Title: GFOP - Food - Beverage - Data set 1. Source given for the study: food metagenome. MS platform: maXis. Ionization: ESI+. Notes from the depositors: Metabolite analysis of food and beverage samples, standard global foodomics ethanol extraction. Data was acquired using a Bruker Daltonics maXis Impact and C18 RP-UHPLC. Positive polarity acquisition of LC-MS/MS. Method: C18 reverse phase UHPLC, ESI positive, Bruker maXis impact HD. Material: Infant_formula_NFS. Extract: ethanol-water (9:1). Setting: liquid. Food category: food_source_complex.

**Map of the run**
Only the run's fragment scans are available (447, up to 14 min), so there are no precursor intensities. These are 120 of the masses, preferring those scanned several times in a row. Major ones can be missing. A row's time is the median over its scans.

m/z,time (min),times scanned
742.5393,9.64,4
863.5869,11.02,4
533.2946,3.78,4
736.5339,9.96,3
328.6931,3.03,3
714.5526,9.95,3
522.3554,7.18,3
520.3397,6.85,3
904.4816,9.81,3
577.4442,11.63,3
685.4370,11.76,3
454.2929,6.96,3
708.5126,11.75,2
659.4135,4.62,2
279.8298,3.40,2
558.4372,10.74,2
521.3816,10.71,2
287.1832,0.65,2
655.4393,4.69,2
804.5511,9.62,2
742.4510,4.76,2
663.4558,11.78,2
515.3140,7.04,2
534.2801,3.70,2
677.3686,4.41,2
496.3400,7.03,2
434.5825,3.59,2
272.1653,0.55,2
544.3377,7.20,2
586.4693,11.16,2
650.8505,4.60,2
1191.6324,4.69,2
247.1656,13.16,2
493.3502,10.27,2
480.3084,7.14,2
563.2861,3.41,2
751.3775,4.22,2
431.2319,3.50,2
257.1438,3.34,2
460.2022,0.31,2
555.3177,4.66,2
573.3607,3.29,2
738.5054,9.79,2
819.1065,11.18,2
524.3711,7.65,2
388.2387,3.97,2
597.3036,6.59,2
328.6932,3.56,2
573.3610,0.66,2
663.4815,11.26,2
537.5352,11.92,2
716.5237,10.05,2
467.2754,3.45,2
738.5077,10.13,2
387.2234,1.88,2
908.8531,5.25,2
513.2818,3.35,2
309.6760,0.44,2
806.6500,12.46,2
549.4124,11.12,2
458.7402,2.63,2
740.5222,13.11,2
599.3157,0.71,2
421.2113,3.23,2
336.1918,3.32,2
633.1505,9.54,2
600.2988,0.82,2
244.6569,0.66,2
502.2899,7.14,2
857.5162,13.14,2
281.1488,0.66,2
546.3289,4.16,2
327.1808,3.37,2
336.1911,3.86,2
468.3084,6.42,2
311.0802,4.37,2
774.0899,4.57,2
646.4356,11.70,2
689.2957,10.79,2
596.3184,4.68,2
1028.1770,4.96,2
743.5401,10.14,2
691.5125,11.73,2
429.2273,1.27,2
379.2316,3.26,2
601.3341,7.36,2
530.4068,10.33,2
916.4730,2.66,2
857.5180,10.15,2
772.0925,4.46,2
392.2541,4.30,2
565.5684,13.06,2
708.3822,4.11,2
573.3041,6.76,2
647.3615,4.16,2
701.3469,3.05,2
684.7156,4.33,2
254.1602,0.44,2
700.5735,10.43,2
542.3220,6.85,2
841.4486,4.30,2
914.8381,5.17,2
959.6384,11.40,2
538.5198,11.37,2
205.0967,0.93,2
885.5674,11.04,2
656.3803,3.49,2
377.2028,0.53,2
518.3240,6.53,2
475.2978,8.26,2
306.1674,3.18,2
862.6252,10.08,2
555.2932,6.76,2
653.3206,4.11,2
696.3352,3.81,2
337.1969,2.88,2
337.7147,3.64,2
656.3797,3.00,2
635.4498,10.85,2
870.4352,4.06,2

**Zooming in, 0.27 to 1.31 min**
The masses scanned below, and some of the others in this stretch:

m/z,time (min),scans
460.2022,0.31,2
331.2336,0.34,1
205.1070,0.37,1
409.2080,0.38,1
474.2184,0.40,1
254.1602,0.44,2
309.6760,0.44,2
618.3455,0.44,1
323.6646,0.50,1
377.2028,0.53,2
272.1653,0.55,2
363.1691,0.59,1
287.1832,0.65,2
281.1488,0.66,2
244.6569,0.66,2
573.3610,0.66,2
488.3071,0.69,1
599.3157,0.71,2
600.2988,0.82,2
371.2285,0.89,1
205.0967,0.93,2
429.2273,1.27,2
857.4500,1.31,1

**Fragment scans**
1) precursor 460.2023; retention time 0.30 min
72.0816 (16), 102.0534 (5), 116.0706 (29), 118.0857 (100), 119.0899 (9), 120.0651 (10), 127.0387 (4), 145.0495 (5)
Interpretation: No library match. Candidate ion formulas, none certain: C17H34NO13+, score 0.63; C21H34NO8S+, score 0.09. Assuming C17H34NO13+: assigned product ions: 145.0495 C6H9O4+, 127.0387 C6H7O3+.

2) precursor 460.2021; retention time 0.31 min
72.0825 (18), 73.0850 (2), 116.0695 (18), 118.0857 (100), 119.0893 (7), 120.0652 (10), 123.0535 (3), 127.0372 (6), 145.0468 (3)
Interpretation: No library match. Formula: undetermined. Low-mass fragments fit 120.0652 C4H10NO3+, 118.0857 C5H12NO2+, 116.0695 C5H10NO2+.

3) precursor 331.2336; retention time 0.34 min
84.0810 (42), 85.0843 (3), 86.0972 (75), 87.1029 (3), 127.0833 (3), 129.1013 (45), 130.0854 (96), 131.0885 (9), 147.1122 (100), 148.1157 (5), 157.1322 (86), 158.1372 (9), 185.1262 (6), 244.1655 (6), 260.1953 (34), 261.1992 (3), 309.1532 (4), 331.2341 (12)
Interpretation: Tentatively alanylisoleucyllysine, CCC(C)C(NC(=O)C(C)N)C(=O)NC(CCCCN)C(=O)O or a related isomer (C15H30N4O4, [M+H]+).
Fragment ions:
  m/z 331.2341 precursor
  m/z 260.1953 C12H26N3O3+ (C3H5NO lost)
  m/z 244.1655 C11H22N3O3+ (C4H9NO lost)
  m/z 157.1322 C8H17N2O+ (C7H14N2O3 lost)
  m/z 147.1122 C6H15N2O2+ (C9H16N2O2 lost)
  m/z 130.0854 C6H12NO2+
  m/z 129.1013 C6H13N2O+
  m/z 86.0972 C5H12N+
  m/z 84.0810 C5H10N+
Ranked candidates for C15H30N4O4 [M+H]+:
  alanylisoleucyllysine, CCC(C)C(NC(=O)C(C)N)C(=O)NC(CCCCN)C(=O)O (0.08)
  alanylleucyllysine, CC(C)CC(NC(=O)C(C)N)C(=O)NC(CCCCN)C(=O)O (0.06)
  something else (0.86)

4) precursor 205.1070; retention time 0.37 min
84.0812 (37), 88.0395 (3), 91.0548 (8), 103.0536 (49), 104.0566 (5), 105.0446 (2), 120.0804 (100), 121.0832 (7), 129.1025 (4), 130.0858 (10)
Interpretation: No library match. Formula: undetermined. Low-mass fragments fit 120.0804 C8H10N+, 91.0548 C7H7+, 84.0812 C5H10N+. Often a marker: 120.0804 (phenylalanine immonium), 84.0812 (lysine or pipecolate immonium); isomers are possible.

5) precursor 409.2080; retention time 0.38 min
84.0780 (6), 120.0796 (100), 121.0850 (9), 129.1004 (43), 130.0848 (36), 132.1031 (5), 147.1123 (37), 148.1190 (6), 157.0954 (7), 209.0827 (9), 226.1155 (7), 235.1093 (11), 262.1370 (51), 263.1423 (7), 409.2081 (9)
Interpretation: Tentatively phenylalanylaspartyllysine, NCCCCC(NC(=O)C(CC(=O)O)NC(=O)C(N)Cc1ccccc1)C(=O)O or a related isomer (C19H28N4O6, [M+H]+).
Fragment ions:
  m/z 409.2081 precursor
  m/z 262.1370 C10H20N3O5+ (C9H9NO lost)
  m/z 235.1093 C17H15O+
  m/z 147.1123 C6H15N2O2+
  m/z 120.0796 C8H10N+

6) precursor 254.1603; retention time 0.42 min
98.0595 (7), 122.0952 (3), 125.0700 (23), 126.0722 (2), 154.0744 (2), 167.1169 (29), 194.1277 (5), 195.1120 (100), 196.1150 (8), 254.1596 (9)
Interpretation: Tentatively Verpacamide A, NC(N)=NCCCC1NC(=O)C2CCCN2C1=O or a related isomer (C11H19N5O2, [M+H]+).
Fragment ions:
  m/z 254.1596 precursor
  m/z 195.1120 C10H15N2O2+ (CH5N3 lost)
  m/z 194.1277 C10H16N3O+ (CH4N2O lost)
  m/z 167.1169 C9H15N2O+ (C2H5N3O lost)
  m/z 125.0700 C6H9N2O+ (C5H11N3O lost)
  m/z 98.0595 C5H8NO+ (C6H12N4O lost)

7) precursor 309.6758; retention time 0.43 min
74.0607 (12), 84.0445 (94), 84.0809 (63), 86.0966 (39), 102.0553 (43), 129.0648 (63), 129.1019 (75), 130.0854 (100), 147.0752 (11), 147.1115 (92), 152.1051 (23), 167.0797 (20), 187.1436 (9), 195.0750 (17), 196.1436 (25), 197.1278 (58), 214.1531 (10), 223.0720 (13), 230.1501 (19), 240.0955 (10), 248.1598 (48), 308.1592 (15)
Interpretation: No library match. Formula: undetermined. Low-mass fragments fit 102.0553 C4H8NO2+, 86.0966 C5H12N+, 84.0809 C5H10N+, 84.0445 C4H6NO+, 74.0607 C3H8NO+. Often a marker: 86.0966 (leucine or isoleucine immonium), 84.0809 (lysine or pipecolate immonium), 84.0445 (glutamate or glutamine fragment); isomers are possible.

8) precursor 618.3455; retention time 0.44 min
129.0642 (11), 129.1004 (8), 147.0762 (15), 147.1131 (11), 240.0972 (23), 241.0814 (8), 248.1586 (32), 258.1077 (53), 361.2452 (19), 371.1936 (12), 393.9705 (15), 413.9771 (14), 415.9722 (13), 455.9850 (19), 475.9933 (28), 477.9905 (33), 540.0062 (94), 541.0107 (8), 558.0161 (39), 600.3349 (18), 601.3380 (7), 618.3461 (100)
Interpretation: Best ion formula, uncertain: C26H48N7O10+.

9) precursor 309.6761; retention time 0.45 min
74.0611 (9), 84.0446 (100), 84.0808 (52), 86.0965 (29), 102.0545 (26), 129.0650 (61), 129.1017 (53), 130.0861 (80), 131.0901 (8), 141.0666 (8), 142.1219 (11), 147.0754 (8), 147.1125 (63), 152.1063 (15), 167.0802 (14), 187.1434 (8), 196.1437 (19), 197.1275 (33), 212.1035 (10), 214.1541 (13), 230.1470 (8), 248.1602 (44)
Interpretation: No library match. Formula: undetermined. Low-mass fragments fit 102.0545 C4H8NO2+, 86.0965 C5H12N+, 84.0808 C5H10N+, 84.0446 C4H6NO+. Often a marker: 86.0965 (leucine or isoleucine immonium), 84.0808 (lysine or pipecolate immonium), 84.0446 (glutamate or glutamine fragment); isomers are possible.

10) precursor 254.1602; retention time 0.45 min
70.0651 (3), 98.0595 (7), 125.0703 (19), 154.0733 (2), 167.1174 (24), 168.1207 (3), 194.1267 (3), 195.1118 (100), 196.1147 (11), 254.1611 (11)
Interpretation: Tentatively Verpacamide A, NC(N)=NCCCC1NC(=O)C2CCCN2C1=O or a related isomer (C11H19N5O2, [M+H]+).
Fragment ions:
  m/z 254.1611 precursor
  m/z 195.1118 C10H15N2O2+ (CH5N3 lost)
  m/z 167.1174 C9H15N2O+ (C2H5N3O lost)
  m/z 125.0703 C6H9N2O+ (C5H11N3O lost)
  m/z 98.0595 C5H8NO+ (C6H12N4O lost)

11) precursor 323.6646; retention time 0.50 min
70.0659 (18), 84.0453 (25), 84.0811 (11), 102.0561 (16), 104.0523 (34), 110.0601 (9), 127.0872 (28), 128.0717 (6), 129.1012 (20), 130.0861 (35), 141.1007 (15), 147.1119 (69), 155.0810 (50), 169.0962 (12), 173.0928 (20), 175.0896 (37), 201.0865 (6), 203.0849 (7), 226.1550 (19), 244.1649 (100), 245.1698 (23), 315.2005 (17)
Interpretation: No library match. Formula: undetermined. Low-mass fragments fit 110.0601 C6H8NO+, 84.0811 C5H10N+, 70.0659 C4H8N+. Often a marker: 70.0659 (proline immonium); isomers are possible.

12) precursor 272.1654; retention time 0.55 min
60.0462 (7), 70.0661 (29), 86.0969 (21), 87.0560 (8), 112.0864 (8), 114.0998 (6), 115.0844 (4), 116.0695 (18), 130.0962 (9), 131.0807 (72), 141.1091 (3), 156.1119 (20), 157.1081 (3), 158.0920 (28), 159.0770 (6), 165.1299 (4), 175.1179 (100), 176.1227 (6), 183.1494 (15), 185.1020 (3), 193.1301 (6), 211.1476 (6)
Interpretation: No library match. Formula: undetermined. Low-mass fragments fit 116.0695 C5H10NO2+, 86.0969 C5H12N+. Often a marker: 86.0969 (leucine or isoleucine immonium); isomers are possible.

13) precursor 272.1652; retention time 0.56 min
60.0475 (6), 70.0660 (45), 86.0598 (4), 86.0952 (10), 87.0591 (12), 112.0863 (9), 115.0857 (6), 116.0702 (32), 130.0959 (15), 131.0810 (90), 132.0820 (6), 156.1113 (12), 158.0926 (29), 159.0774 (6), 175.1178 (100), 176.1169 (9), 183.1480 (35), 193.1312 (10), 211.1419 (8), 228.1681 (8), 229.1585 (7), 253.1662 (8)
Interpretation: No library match. Formula: undetermined. Low-mass fragments fit 116.0702 C5H10NO2+, 86.0952 C5H12N+.

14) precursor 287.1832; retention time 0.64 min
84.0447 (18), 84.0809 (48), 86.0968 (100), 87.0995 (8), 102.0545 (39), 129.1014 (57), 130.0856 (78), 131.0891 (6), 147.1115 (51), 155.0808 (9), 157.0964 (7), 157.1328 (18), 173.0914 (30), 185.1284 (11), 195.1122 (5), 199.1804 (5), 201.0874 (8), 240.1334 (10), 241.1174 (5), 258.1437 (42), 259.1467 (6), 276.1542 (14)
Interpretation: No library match. Formula: undetermined. Low-mass fragments fit 86.0968 C5H12N+, 84.0809 C5H10N+, 84.0447 C4H6NO+. Often a marker: 86.0968 (leucine or isoleucine immonium), 84.0809 (lysine or pipecolate immonium), 84.0447 (glutamate or glutamine fragment); isomers are possible.

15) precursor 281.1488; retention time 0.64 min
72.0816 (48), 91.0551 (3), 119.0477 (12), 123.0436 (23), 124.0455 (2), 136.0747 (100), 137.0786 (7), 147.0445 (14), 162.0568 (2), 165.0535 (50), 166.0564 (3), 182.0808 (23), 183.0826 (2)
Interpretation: C14H21N2O4+; most likely C14H20N2O4 as [M+H]+. No structure assigned. Class: Carboxylic acids and derivatives.
Fragment ions:
  m/z 182.0808 C9H12NO3+ (C5H9NO lost)
  m/z 165.0535 C9H9O3+ (C5H12N2O lost)
  m/z 147.0445 C9H7O2+ (C5H14N2O2 lost)
  m/z 136.0747 C8H10NO+ (C6H11NO3 lost)
  m/z 123.0436 C7H7O2+ (C7H14N2O2 lost)
  m/z 119.0477 C8H7O+ (C6H14N2O3 lost)
  m/z 72.0816 C4H10N+

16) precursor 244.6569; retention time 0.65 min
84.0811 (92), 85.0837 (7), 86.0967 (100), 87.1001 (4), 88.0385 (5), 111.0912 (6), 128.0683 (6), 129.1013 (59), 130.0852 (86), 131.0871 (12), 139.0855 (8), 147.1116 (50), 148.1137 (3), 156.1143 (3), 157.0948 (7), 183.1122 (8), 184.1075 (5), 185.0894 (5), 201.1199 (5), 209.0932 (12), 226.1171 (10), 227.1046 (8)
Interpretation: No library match. Formula: undetermined.

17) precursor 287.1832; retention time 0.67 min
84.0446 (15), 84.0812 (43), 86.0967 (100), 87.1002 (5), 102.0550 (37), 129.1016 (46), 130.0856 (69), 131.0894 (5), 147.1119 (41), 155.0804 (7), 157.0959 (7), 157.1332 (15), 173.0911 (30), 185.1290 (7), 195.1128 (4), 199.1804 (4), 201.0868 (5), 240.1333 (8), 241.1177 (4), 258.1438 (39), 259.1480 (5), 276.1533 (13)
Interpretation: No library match. Formula: undetermined. Low-mass fragments fit 86.0967 C5H12N+, 84.0812 C5H10N+, 84.0446 C4H6NO+. Often a marker: 86.0967 (leucine or isoleucine immonium), 84.0812 (lysine or pipecolate immonium), 84.0446 (glutamate or glutamine fragment); isomers are possible.

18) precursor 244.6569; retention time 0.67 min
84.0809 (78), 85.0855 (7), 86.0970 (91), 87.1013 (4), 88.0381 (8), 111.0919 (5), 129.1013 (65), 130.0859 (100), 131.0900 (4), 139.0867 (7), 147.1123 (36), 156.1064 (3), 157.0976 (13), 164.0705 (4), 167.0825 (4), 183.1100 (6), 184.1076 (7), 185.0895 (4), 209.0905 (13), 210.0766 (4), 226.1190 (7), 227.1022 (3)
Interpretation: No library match. Formula: undetermined.

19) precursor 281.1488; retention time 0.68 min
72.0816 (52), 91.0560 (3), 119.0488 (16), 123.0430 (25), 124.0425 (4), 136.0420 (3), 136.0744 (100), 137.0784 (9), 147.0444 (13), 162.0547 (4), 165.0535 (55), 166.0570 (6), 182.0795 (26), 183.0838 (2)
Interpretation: C14H21N2O4+; most likely C14H20N2O4 as [M+H]+. No structure assigned. Class: Carboxylic acids and derivatives.
Fragment ions:
  m/z 182.0795 C9H12NO3+ (C5H9NO lost)
  m/z 165.0535 C9H9O3+ (C5H12N2O lost)
  m/z 162.0547 C9H8NO2+ (C5H13NO2 lost)
  m/z 147.0444 C9H7O2+ (C5H14N2O2 lost)
  m/z 136.0744 C8H10NO+ (C6H11NO3 lost)
  m/z 123.0430 C7H7O2+ (C7H14N2O2 lost)
  m/z 119.0488 C8H7O+ (C6H14N2O3 lost)
  m/z 72.0816 C4H10N+

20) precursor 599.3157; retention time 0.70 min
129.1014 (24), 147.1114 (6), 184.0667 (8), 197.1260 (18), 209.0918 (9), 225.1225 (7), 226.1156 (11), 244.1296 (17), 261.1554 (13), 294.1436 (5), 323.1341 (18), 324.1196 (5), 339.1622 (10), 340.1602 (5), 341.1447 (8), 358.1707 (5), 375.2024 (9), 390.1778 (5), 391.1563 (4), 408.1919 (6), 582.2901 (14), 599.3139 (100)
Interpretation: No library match. Formula: undetermined. Precursor loses NH3 to 582.2901. Low-mass fragments fit 147.1114 C6H15N2O2+.

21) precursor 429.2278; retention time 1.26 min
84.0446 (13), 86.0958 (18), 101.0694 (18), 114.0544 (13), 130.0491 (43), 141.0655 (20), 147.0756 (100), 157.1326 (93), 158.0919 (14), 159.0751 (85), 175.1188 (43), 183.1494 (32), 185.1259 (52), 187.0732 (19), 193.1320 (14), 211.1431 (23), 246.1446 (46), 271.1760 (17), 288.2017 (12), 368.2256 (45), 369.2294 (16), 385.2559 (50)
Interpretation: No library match. Formula: undetermined. Low-mass fragments fit 147.0756 C5H11N2O3+, 130.0491 C5H8NO3+, 114.0544 C5H8NO2+, 86.0958 C5H12N+, 84.0446 C4H6NO+. Often a marker: 86.0958 (leucine or isoleucine immonium); isomers are possible.

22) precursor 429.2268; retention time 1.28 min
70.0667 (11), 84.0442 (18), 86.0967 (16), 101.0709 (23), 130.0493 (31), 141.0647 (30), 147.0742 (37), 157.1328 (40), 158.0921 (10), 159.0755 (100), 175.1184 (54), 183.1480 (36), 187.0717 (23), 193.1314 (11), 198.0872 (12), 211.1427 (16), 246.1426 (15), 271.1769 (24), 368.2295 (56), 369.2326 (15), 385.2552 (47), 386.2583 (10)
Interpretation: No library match. Formula: undetermined. Low-mass fragments fit 159.0755 C6H11N2O3+, 141.0647 C6H9N2O2+, 130.0493 C5H8NO3+, 101.0709 C4H9N2O+, 86.0967 C5H12N+, 84.0442 C4H6NO+. Often a marker: 86.0967 (leucine or isoleucine immonium), 84.0442 (glutamate or glutamine fragment); isomers are possible.

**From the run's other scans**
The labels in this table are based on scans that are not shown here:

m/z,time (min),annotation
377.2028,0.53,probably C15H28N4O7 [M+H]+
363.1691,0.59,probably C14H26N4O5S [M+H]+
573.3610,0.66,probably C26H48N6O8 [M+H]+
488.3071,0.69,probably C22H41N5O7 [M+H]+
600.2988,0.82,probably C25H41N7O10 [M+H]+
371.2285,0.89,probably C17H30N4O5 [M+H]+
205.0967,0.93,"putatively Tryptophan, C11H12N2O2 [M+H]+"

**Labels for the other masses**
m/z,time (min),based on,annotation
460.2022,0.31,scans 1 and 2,unassigned
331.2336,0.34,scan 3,"tentatively alanylisoleucyllysine or an isomer, C15H30N4O4 [M+H]+"
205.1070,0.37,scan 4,unassigned
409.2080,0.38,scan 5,"tentatively phenylalanylaspartyllysine or an isomer, C19H28N4O6 [M+H]+"
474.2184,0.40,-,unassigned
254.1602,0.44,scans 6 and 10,"tentatively Verpacamide A or an isomer, C11H19N5O2 [M+H]+"
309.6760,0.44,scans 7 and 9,unassigned
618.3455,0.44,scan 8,tentatively C26H48N7O10+
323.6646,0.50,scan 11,unassigned
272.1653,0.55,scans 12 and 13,unassigned
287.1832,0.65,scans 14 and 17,unassigned
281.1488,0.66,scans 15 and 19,probably C14H20N2O4 [M+H]+
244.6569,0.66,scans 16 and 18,unassigned
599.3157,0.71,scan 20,unassigned
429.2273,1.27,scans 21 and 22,unassigned
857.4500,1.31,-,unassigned